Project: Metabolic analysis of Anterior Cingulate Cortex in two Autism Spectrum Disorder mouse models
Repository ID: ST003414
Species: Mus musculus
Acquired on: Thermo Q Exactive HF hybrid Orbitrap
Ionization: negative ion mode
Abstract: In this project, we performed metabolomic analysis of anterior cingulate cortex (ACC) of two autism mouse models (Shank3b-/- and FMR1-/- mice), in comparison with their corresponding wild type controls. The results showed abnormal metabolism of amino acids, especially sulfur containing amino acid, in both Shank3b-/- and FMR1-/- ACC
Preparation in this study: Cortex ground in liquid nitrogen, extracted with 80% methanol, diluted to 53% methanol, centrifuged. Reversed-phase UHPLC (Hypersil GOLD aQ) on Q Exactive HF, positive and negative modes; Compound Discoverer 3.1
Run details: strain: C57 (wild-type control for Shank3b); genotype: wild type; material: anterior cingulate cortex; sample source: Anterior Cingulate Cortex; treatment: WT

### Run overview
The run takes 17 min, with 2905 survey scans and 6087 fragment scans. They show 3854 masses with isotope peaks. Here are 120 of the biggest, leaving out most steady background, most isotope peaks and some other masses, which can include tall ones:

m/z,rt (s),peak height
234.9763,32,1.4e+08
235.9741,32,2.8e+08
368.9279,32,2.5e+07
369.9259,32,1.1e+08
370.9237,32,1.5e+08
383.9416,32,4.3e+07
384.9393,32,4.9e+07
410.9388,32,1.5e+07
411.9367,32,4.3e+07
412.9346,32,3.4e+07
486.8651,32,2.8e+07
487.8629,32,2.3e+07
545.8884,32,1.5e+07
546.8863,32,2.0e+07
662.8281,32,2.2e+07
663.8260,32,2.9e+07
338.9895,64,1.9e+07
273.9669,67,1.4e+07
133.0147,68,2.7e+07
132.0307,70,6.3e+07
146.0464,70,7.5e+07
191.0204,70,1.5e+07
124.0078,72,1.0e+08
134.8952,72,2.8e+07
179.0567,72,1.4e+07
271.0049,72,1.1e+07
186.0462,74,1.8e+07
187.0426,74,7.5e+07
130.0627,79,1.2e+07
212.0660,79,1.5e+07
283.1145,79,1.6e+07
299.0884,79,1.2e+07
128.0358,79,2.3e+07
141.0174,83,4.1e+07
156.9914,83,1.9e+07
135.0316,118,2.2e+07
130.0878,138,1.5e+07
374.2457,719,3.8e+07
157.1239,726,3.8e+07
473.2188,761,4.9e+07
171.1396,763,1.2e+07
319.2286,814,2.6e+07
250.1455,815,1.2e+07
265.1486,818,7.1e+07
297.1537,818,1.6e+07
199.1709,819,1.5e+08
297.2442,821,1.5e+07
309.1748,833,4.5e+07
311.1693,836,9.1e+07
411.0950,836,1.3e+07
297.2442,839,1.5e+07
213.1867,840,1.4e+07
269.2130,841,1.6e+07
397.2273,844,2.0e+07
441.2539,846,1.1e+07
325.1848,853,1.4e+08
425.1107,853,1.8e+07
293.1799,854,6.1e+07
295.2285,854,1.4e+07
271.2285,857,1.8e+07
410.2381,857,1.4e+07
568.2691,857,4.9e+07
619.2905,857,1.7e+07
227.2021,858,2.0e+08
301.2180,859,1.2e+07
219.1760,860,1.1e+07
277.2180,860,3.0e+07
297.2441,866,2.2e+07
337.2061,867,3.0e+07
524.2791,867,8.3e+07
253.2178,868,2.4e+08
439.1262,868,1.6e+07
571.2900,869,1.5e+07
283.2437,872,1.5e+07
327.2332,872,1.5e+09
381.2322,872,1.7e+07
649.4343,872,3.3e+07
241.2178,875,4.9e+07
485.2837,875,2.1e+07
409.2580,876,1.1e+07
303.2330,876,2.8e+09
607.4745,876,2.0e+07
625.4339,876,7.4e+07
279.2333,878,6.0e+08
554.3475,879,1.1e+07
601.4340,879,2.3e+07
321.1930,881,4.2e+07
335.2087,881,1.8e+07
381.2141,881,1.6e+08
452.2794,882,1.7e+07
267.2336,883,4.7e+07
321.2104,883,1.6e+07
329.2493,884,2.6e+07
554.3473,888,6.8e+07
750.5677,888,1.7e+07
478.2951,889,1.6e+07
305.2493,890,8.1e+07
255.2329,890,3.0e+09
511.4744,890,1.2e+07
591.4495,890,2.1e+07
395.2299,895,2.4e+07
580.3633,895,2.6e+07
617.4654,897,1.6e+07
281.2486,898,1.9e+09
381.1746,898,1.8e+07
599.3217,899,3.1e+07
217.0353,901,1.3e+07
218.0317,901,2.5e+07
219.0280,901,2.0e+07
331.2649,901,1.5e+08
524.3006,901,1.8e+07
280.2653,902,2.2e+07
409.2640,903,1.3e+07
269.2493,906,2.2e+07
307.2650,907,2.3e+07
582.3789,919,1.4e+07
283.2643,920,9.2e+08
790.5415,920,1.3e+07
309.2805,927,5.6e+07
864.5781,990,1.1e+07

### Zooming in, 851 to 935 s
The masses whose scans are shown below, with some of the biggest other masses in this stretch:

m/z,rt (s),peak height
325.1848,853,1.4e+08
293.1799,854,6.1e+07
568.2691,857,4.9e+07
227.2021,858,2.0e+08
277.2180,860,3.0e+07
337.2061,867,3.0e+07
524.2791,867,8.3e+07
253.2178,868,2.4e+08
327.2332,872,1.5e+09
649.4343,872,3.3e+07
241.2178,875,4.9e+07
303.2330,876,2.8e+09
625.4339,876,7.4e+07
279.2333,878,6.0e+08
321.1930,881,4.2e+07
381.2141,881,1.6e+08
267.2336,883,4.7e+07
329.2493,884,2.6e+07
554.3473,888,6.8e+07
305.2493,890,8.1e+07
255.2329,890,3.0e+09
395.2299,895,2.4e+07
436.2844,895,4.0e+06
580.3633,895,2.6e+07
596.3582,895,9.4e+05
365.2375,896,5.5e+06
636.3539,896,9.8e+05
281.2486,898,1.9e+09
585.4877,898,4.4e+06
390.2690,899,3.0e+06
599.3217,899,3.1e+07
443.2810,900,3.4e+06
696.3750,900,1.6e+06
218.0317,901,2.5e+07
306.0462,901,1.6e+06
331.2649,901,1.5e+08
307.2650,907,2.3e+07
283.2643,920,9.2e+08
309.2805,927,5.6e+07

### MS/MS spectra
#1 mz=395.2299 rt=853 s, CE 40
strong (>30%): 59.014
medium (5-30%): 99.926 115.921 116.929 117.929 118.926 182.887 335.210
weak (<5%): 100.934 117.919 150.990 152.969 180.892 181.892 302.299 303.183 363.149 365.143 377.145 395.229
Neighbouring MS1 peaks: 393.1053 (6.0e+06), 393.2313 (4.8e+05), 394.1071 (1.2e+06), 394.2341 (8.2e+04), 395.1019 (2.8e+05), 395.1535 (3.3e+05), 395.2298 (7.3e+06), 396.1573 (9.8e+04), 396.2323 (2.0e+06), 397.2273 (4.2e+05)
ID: Ranked ion formulas (unconfirmed): C18H35O9-, score 0.39.

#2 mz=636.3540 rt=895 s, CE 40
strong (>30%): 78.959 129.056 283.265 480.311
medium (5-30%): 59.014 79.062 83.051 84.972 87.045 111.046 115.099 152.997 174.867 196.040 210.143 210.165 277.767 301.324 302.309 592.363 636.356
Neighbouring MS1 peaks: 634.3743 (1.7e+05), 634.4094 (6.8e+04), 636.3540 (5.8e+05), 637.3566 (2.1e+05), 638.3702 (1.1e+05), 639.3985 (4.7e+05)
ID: Ion formula C30H55NO11P-; adduct and structure open. A better scan would help confirm this. (p = 0.95)

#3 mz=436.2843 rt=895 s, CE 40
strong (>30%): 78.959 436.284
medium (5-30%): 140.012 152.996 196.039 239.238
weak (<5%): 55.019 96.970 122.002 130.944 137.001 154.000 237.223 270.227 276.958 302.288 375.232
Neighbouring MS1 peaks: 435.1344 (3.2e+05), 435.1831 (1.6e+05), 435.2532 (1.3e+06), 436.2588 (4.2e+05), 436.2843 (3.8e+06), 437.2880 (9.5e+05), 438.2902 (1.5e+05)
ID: Ion formula C21H43NO6P-; adduct and structure open. (p = 1.00) Likely class: Glycerophospholipids.

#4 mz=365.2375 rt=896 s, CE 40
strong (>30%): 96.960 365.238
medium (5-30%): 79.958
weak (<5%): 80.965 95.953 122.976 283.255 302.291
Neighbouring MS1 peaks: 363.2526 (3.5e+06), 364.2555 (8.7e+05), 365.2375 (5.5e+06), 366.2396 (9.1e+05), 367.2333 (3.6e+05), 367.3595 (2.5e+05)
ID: Ion C18H37O5S-, likely [M-H]- of C18H38O5S; structure open. (p = 0.98).
Ranked candidates for C18H38O5S [M-H]-:
  2-hexadecoxyethyl hydrogen sulfate, CCCCCCCCCCCCCCCCOCCOS(=O)(=O)O, p=0.48
  other, p=0.52

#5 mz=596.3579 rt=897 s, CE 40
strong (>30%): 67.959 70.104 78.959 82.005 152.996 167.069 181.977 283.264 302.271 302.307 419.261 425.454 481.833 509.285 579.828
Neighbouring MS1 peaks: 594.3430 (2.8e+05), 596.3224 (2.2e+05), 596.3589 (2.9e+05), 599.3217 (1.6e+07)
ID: Tentative composition C28H55NO10P-. A better scan would help confirm this. (p = 0.79).
Ranked candidates for C27H54NO8P [M+HCOO]-:
  CCCCCCCCCCCCCC(=O)NCCOP(=O)(O)OCC(O)COC(=O)CCCCCCC, p=0.08
  CCCCCCCCCCCCCCCC(=O)NCCOP(=O)(O)OCC(O)COC(=O)CCCCC, p=0.05
  CCCCCCCCCCCC(=O)NCCOP(=O)(O)OCC(O)COC(=O)CCCCCCCCC, p=0.05
  CCCCCCCCCCCC(=O)OCC(O)COP(=O)(O)OCCNC(=O)CCCCCCCCC, p=0.03
  CCCCCCCCCCCCCCCC(=O)OCC(O)COP(=O)(O)OCCNC(=O)CCCCC, p=0.03
  other, p=0.76

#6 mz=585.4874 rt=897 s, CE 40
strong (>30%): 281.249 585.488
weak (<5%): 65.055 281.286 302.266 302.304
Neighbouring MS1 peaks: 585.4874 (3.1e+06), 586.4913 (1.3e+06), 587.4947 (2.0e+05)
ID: Ion formula C36H66NaO4-; adduct and structure open. Another ion of the same compound would help confirm this. (p = 0.97)

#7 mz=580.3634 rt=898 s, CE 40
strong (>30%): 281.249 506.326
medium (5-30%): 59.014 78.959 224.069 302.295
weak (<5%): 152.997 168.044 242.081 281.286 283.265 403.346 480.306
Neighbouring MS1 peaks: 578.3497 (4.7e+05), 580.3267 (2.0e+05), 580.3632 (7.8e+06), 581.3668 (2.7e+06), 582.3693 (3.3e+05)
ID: Ion formula C28H55NO9P-; adduct and structure open. (p = 1.00)

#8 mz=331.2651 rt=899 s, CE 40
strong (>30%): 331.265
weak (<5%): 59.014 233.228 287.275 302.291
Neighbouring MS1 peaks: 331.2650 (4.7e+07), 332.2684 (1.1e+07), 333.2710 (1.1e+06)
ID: Ion formula C22H35O2-; adduct and structure open. (p = 1.00) Likely class: Fatty Acyls. May be an in-source fragment.

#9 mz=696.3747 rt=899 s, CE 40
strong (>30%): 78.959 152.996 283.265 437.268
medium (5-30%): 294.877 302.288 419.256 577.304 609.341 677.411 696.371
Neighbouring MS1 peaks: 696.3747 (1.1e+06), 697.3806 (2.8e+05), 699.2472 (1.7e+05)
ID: Tentative composition C32H59NO13P-. Another ion of the same compound would help confirm this. (p = 0.51)

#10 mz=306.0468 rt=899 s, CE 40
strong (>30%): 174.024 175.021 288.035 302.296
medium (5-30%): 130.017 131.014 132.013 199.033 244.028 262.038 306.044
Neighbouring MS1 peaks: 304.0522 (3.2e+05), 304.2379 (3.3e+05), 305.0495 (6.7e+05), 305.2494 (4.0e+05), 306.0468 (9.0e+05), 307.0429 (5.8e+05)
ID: Ranked ion formulas (unconfirmed): C14H10ClFN3O2-, score 0.12. Mass differences fit H2O to 288.035.

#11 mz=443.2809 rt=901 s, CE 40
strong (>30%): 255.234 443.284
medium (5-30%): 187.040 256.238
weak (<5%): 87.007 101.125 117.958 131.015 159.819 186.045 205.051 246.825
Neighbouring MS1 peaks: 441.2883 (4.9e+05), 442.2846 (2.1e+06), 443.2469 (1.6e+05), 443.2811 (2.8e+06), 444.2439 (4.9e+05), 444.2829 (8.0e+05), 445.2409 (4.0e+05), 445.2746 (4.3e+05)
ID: Ranked ion formulas (unconfirmed): C27H39O5-, score 0.65. If right, neutral C27H40O5, [M-H]-.

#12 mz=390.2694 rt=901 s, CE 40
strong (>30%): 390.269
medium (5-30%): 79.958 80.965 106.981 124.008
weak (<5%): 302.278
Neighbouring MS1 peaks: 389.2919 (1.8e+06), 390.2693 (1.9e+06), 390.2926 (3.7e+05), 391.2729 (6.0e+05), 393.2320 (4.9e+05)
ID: [M-H]- of C20H41NO4S; a weak lead is Tau-C18:0, CCCCCCCCCCCCCCCCCC(=O)NCCS(=O)(=O)O or something close to it. (p = 0.60)

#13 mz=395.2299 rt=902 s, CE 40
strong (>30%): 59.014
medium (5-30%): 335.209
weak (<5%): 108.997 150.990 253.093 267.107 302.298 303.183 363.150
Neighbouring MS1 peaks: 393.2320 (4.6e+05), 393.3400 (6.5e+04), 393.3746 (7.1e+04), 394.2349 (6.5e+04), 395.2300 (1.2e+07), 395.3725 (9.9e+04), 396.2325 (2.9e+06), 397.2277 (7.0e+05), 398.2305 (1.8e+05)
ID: Ranked ion formulas (unconfirmed): C18H35O9-, score 0.75. If C18H35O9-: assigned ions: 335.209 C16H31O7-, 59.014 C2H3O2-. Mass differences fit C2H4O2 to 335.209.

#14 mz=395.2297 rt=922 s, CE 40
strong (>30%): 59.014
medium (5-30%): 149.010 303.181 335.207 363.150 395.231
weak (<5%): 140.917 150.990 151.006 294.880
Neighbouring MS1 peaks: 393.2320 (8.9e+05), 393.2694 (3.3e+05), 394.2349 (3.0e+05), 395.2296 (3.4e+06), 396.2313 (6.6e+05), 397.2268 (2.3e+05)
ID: Tentative composition C18H35O9-. Another ion of the same compound would help confirm this. (p = 0.71)

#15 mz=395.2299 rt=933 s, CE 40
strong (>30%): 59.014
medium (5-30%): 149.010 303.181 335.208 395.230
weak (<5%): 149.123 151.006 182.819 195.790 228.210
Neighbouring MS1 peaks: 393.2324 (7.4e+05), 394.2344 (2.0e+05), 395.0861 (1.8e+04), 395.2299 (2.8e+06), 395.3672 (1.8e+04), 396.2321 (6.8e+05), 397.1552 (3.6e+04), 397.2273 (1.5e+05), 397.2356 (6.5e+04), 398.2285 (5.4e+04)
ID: Tentative composition C18H35O9-. Another ion of the same compound would help confirm this. (p = 0.68)

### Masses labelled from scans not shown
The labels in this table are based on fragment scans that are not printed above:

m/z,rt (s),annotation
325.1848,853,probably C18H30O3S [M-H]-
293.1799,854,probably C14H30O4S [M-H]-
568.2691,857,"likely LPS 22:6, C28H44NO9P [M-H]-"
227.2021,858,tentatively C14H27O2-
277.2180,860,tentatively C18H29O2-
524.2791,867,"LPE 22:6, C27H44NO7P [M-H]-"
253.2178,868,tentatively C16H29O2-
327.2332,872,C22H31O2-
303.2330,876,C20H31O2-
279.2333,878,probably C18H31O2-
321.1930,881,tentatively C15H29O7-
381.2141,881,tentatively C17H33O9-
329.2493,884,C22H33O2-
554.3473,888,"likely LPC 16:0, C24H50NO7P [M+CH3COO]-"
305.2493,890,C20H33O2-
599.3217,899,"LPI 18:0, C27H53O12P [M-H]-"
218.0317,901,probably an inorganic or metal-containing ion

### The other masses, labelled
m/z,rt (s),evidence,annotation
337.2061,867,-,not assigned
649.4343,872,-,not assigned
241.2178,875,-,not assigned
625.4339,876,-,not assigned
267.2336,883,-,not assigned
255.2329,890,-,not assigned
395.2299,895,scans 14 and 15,tentatively C18H35O9-
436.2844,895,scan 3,C21H43NO6P-
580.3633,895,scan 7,C28H55NO9P-
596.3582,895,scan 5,tentatively C28H55NO10P-
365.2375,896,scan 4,probably C18H38O5S [M-H]-
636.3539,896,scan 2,probably C30H55NO11P-
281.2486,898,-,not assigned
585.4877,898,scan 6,probably C36H66NaO4-
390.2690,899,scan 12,"tentatively Tau-C18:0 or an isomer, C20H41NO4S [M-H]-"
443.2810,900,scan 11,not assigned
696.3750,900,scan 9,tentatively C32H59NO13P-
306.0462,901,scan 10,not assigned
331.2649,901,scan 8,C22H35O2-
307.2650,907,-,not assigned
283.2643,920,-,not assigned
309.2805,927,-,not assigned